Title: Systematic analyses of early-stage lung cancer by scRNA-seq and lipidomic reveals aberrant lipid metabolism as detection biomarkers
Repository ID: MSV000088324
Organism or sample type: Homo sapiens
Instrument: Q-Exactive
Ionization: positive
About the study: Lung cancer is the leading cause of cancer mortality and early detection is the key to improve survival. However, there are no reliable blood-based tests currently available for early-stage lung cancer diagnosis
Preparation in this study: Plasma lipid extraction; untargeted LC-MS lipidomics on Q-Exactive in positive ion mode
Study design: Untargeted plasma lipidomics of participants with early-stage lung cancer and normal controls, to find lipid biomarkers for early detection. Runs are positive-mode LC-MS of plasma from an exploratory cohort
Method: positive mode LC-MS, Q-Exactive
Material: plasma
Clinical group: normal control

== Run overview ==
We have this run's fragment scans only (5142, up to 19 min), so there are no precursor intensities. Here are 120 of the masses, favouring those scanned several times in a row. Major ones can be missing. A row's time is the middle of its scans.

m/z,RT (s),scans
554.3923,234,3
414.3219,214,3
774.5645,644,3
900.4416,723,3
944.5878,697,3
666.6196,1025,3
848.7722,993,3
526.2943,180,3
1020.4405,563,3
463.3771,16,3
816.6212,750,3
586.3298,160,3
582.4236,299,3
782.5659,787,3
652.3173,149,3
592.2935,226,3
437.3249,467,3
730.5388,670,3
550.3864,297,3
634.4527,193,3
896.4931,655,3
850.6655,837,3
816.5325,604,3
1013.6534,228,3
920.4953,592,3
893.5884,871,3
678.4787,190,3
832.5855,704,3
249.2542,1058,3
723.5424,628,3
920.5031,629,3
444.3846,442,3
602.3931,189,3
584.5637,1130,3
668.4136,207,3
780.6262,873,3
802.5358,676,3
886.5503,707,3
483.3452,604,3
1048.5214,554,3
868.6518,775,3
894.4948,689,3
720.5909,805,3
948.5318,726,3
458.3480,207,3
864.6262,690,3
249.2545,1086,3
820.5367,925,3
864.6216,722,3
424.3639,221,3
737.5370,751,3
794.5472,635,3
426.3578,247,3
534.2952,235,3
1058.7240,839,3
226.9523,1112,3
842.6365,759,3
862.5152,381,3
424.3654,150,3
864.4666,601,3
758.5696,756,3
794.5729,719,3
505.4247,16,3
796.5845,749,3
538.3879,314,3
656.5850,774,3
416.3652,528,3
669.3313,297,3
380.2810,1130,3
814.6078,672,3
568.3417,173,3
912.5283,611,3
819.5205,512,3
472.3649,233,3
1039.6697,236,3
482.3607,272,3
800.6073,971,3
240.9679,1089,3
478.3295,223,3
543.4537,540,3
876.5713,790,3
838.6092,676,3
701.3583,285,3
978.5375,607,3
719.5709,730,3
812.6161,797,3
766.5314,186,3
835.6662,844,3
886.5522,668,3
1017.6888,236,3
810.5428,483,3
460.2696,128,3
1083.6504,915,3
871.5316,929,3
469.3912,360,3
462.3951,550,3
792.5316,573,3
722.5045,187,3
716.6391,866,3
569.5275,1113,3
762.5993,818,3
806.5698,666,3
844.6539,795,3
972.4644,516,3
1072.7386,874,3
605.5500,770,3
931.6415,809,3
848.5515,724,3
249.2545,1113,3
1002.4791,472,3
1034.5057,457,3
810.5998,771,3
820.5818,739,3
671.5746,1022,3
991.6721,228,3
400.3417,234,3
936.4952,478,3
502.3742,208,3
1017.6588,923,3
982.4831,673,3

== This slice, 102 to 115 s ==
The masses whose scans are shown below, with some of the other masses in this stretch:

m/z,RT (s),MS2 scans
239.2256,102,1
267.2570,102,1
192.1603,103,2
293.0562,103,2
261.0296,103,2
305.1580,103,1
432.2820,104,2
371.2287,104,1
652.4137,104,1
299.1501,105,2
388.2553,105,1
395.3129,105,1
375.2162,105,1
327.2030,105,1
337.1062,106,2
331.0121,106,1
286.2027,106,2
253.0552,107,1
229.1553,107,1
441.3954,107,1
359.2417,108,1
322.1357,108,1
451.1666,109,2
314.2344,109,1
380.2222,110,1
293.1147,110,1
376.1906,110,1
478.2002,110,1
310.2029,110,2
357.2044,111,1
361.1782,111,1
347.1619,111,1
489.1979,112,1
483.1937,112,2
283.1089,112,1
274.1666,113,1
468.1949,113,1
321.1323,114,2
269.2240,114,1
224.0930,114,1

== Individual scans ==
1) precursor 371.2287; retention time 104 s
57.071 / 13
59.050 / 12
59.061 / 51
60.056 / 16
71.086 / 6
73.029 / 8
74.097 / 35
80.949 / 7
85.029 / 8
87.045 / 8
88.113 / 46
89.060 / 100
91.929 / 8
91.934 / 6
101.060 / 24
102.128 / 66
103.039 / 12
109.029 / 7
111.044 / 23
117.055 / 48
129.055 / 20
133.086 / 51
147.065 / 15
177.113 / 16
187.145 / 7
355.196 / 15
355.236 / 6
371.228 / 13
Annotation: Tentatively Octaethylene glycol, OCCOCCOCCOCCOCCOCCOCCOCCO (C16H34O9, [M+H]+). Estimated probability 0.59.
Peak formulas, by exact mass: 57.071 C4H9+ | 59.050 C3H7O+ | 71.086 C5H11+ | 73.029 C3H5O2+ | 85.029 C4H5O2+ | 87.045 C4H7O2+ | 89.060 C4H9O2+ | 101.060 C5H9O2+ | 103.039 C4H7O3+ | 109.029 C6H5O2+ | 111.044 C6H7O2+ | 117.055 C5H9O3+ | 129.055 C6H9O3+ | 133.086 C6H13O3+ | 147.065 C6H11O4+ | 177.113 C8H17O4+ | 355.196 C15H31O9+ (CH4 lost) | 371.228 precursor
Candidates for C16H34O9 [M+H]+, with the chance of each: 59% Octaethylene glycol, OCCOCCOCCOCCOCCOCCOCCOCCO | 41% none of these

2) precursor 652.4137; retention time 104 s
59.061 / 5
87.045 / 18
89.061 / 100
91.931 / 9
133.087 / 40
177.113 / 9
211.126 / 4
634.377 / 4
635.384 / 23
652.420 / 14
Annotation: Likely HO-PEG14-OH, OCCOCCOCCOCCOCCOCCOCCOCCOCCOCCOCCOCCOCCOCCO (C28H58O15, [M+NH4]+). Estimated probability 0.84. Class: Organooxygen compounds.
Peak formulas, by exact mass: 87.045 C4H7O2+ | 89.061 C4H9O2+ from *CCOCCO | 133.087 C6H13O3+ from *CCOCCOCCO | 177.113 C8H17O4+ from *CCOCCOCCOCCO | 635.384 C28H59O15+ (NH3 lost) | 652.420 precursor
Candidates for C28H58O15 [M+NH4]+, with the chance of each: 84% HO-PEG14-OH, OCCOCCOCCOCCOCCOCCOCCOCCOCCOCCOCCOCCOCCOCCO | 16% none of these

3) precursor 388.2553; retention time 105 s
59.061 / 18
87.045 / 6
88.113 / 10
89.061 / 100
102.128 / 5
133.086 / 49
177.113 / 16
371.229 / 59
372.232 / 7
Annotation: Appears at about the same time as scan 1, and together they fit one molecule, C16H34O9, as [M+H]+ there and [M+NH4]+ here. Likely Octaethylene glycol, OCCOCCOCCOCCOCCOCCOCCOCCO (C16H34O9, [M+NH4]+). Estimated probability 0.89. Class: Organooxygen compounds.
Peak formulas, by exact mass: 87.045 C4H7O2+ | 89.061 C4H9O2+ from *CCOCCO | 133.086 C6H13O3+ from *CCOCCOCCO | 177.113 C8H17O4+ from *CCOCCOCCOCCO | 371.229 C16H35O9+ (NH3 lost)
Candidates for C16H34O9 [M+NH4]+, with the chance of each: 89% Octaethylene glycol, OCCOCCOCCOCCOCCOCCOCCOCCO | 11% none of these

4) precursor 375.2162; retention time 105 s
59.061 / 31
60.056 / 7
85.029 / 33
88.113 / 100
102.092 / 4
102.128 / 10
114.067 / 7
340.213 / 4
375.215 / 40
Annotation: Ion formula C22H31O5+; adduct and structure open. A better scan would help confirm this. Much of the strong signal is not assigned to this ion.

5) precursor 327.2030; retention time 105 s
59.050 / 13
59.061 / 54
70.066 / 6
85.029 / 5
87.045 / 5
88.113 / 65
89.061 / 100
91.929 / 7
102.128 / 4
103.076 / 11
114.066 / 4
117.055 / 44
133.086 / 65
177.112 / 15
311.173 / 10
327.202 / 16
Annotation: Best structure, with high confidence: heptaethylene glycol, OCCOCCOCCOCCOCCOCCOCCO (C14H30O8, [M+H]+). A better scan would help confirm this. Estimated probability 0.93.
Peak formulas, by exact mass: 59.050 C3H7O+ | 85.029 C4H5O2+ | 87.045 C4H7O2+ | 89.061 C4H9O2+ from *CCOCCO | 103.076 C5H11O2+ | 117.055 C5H9O3+ | 133.086 C6H13O3+ from *CCOCCOCCO | 177.112 C8H17O4+ from *CCOCCOCCOCCO | 311.173 C13H27O8+ (CH4 lost) | 327.202 precursor
Candidates for C14H30O8 [M+H]+, with the chance of each: 93% heptaethylene glycol, OCCOCCOCCOCCOCCOCCOCCO | 7% none of these

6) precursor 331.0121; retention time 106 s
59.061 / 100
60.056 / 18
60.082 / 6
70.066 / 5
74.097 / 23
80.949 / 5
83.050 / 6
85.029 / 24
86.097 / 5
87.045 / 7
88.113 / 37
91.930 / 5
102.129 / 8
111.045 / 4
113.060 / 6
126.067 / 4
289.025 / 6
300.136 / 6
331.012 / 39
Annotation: Best ion formula, uncertain: C7H18KO8P2+. This ion alone may not settle the call. Much of the strong signal is not assigned to this ion.

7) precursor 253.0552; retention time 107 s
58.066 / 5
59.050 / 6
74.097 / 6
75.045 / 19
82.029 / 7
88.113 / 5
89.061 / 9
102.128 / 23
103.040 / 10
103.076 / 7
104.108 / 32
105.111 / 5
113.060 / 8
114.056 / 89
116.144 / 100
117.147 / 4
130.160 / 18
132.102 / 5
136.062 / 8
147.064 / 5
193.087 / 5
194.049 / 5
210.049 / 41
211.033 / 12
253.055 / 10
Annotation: Best ion formula, uncertain: C7H10N4NaO5+. This ion alone may not settle the call.

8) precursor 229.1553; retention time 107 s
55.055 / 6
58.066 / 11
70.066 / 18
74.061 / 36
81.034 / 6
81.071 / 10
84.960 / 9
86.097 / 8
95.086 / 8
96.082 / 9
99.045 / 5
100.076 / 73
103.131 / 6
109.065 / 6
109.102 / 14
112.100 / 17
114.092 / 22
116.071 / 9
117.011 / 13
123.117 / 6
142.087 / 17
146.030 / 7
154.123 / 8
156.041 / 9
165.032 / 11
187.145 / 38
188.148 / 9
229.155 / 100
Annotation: Best ion formula, uncertain: C11H21N2O3+. Estimated probability 0.58.
Peak formulas, by exact mass: 55.055 C4H7+ | 58.066 C3H8N+ | 70.066 C4H8N+ | 74.061 C3H8NO+ | 81.034 C5H5O+ | 81.071 C6H9+ | 86.097 C5H12N+ | 95.086 C7H11+ | 96.082 C6H10N+ | 99.045 C5H7O2+ | 100.076 C5H10NO+ | 109.065 C7H9O+ | 109.102 C8H13+ | 114.092 C6H12NO+ | 116.071 C5H10NO2+ | 123.117 C9H15+ | 142.087 C7H12NO2+ (C4H9NO lost) | 154.123 C9H16NO+ (C2H5NO2 lost) | 187.145 C9H19N2O2+ (C2H2O lost) | 229.155 precursor

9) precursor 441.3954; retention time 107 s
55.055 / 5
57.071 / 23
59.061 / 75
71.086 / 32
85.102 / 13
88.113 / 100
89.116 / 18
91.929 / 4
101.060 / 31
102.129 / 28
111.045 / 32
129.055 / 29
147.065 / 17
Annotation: Likely formula C27H52O4 ([M+H]+, ion C27H53O4+). Much of the strong signal is not assigned to this ion.

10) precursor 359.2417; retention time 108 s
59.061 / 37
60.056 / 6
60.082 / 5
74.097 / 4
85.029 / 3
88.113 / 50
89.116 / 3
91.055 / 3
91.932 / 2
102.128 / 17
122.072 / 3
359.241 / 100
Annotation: Ion formula C17H36NaO6+; adduct and structure open. This ion alone may not settle the call. Much of the strong signal is not assigned to this ion.

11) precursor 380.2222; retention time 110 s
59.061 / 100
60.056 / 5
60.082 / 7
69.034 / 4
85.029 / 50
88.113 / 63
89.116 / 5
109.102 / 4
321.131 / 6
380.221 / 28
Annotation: Best ion formula, uncertain: C24H30NO3+. This ion alone may not settle the call. Estimated probability 0.70.
Peak formulas, by exact mass: 60.082 C3H10N+ | 69.034 C4H5O+ | 85.029 C4H5O2+ | 88.113 C5H14N+ | 109.102 C8H13+ | 380.221 precursor

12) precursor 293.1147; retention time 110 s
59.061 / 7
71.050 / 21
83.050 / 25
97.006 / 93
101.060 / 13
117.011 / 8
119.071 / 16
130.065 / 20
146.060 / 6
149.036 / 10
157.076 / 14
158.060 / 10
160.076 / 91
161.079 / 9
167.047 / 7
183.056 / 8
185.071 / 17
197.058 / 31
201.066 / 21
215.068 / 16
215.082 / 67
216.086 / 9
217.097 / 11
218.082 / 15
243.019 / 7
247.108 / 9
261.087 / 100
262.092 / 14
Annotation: Reads as calcium adduct ion (CaC11H22N2O3Na+). Estimated probability 0.67.

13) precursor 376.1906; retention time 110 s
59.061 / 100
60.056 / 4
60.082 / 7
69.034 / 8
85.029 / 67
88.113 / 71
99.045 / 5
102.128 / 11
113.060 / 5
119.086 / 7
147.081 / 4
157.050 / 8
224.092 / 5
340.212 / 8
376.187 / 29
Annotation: Formula candidates: C16H30N3O5S+, score 0.11. Fragments with one fitting formula: 119.086 C9H11+, 102.128 C6H16N+, 88.113 C5H14N+, 85.029 C4H5O2+, 60.082 C3H10N+, 59.061 C2H7N2+. Possible markers: 85.029 (the acylcarnitine marker).

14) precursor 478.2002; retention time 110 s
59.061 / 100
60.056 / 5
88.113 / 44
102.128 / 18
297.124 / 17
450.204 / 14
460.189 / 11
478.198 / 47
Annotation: Best ion formula, uncertain: C26H28N3O6+. A better scan would help confirm this. Estimated probability 0.58.
Peak formulas, by exact mass: 59.061 C2H7N2+ | 88.113 C5H14N+ | 102.128 C6H16N+ | 297.124 C17H17N2O3+ | 450.204 C25H28N3O5+ (CO lost) | 460.189 C26H26N3O5+ (H2O lost) | 478.198 precursor

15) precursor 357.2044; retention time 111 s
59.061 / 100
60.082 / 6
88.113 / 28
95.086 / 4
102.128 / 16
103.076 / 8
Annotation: Fragments with one fitting formula: 102.128 C6H16N+, 88.113 C5H14N+, 60.082 C3H10N+, 59.061 C2H7N2+.

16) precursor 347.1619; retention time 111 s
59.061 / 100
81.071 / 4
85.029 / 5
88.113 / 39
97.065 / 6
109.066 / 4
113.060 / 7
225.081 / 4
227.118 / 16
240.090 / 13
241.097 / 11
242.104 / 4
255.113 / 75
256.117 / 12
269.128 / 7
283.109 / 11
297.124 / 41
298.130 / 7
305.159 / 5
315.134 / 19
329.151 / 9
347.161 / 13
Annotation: Likely formula C18H22N2O5 ([M+H]+, ion C18H23N2O5+). A better scan would help confirm this. Estimated probability 0.89.
Peak formulas, by exact mass: 59.061 C2H7N2+ | 81.071 C6H9+ | 85.029 C4H5O2+ | 88.113 C5H14N+ | 97.065 C6H9O+ | 109.066 C7H9O+ | 113.060 C6H9O2+ | 227.118 C14H15N2O+ | 240.090 C11H14NO5+ | 241.097 C14H13N2O2+ | 255.113 C15H15N2O2+ (C3H8O3 lost) | 283.109 C16H15N2O3+ | 297.124 C17H17N2O3+ | 315.134 C17H19N2O4+ (CH4O lost) | 329.151 C18H21N2O4+ (H2O lost) | 347.161 precursor

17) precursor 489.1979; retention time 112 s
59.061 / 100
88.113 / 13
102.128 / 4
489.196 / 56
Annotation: Ion formula C20H34NaO12+; adduct and structure open. This ion alone may not settle the call. Much of the strong signal is not assigned to this ion.

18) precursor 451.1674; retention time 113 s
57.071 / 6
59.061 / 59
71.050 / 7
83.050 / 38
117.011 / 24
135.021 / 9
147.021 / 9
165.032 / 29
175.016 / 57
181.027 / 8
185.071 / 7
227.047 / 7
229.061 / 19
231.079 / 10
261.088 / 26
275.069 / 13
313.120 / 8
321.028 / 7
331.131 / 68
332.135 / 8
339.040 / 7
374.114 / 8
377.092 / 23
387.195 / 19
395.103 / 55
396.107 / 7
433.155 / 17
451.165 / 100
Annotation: Best ion formula, uncertain: C19H33O8P2+. Estimated probability 0.61.
Peak formulas, by exact mass: 57.071 C4H9+ | 71.050 C4H7O+ | 83.050 C5H7O+ | 135.021 C4H8O3P+ | 147.021 C5H8O3P+ | 165.032 C5H10O4P+ | 175.016 C6H8O4P+ | 181.027 C5H10O5P+ | 227.047 C10H12O4P+ | 231.079 C10H16O4P+ | 313.120 C15H22O5P+ | 321.028 C11H15O7P2+ | 339.040 C11H17O8P2+ | 377.092 C15H23O7P2+ (C4H10O lost) | 395.103 C15H25O8P2+ (C4H8 lost) | 433.155 C19H31O7P2+ (H2O lost) | 451.165 precursor

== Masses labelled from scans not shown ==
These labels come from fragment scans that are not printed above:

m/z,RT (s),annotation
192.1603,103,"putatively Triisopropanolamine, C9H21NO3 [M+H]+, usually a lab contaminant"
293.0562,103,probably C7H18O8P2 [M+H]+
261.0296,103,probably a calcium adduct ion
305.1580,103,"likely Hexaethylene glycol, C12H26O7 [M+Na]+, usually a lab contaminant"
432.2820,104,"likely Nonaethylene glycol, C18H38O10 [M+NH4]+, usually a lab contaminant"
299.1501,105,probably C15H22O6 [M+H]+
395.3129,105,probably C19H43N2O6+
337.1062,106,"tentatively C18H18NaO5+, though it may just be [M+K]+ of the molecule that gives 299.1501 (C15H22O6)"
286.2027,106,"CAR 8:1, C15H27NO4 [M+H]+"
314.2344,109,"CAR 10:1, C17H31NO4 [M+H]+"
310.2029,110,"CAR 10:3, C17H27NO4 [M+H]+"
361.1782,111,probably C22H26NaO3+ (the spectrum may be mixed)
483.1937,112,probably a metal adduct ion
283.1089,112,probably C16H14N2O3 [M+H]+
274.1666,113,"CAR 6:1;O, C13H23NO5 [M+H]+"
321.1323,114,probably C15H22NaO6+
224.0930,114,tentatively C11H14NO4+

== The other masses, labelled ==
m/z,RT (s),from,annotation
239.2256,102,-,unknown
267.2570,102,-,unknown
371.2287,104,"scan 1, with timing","probably [M+H]+ of the molecule that gives 388.2553 (likely Octaethylene glycol), usually a lab contaminant"
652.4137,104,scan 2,"likely HO-PEG14-OH, C28H58O15 [M+NH4]+, usually a lab contaminant"
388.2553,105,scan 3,"likely Octaethylene glycol, C16H34O9 [M+NH4]+, usually a lab contaminant"
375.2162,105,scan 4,probably C22H31O5+ (the spectrum may be mixed)
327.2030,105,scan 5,"likely heptaethylene glycol, C14H30O8 [M+H]+, usually a lab contaminant"
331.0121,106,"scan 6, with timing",probably [M+K]+ of the molecule that gives 293.0562 (C7H18O8P2)
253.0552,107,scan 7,tentatively C7H10N4NaO5+
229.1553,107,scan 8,tentatively C11H21N2O3+
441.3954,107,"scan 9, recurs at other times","probably C27H52O4 [M+H]+ (the spectrum may be mixed) (perhaps background, or a peak's tail)"
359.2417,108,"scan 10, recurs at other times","probably C17H36NaO6+ (the spectrum may be mixed) (perhaps background, or a peak's tail)"
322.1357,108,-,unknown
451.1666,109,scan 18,tentatively C19H33O8P2+
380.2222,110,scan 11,tentatively C24H30NO3+
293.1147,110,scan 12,probably a calcium adduct ion
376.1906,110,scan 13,unknown
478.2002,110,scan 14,tentatively C26H28N3O6+
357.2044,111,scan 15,unknown
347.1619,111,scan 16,probably C18H22N2O5 [M+H]+
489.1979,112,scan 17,probably C20H34NaO12+ (the spectrum may be mixed)
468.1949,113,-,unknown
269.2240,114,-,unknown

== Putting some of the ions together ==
- At 103 s, 2 masses probably come from one molecule, C7H18O8P2: 293.0562 [M+H]+ and 331.0121 [M+K]+.
- At 105 s, 2 masses probably come from one molecule, likely Octaethylene glycol (C16H34O9), usually a lab contaminant: 388.2553 [M+NH4]+ and 371.2287 [M+H]+.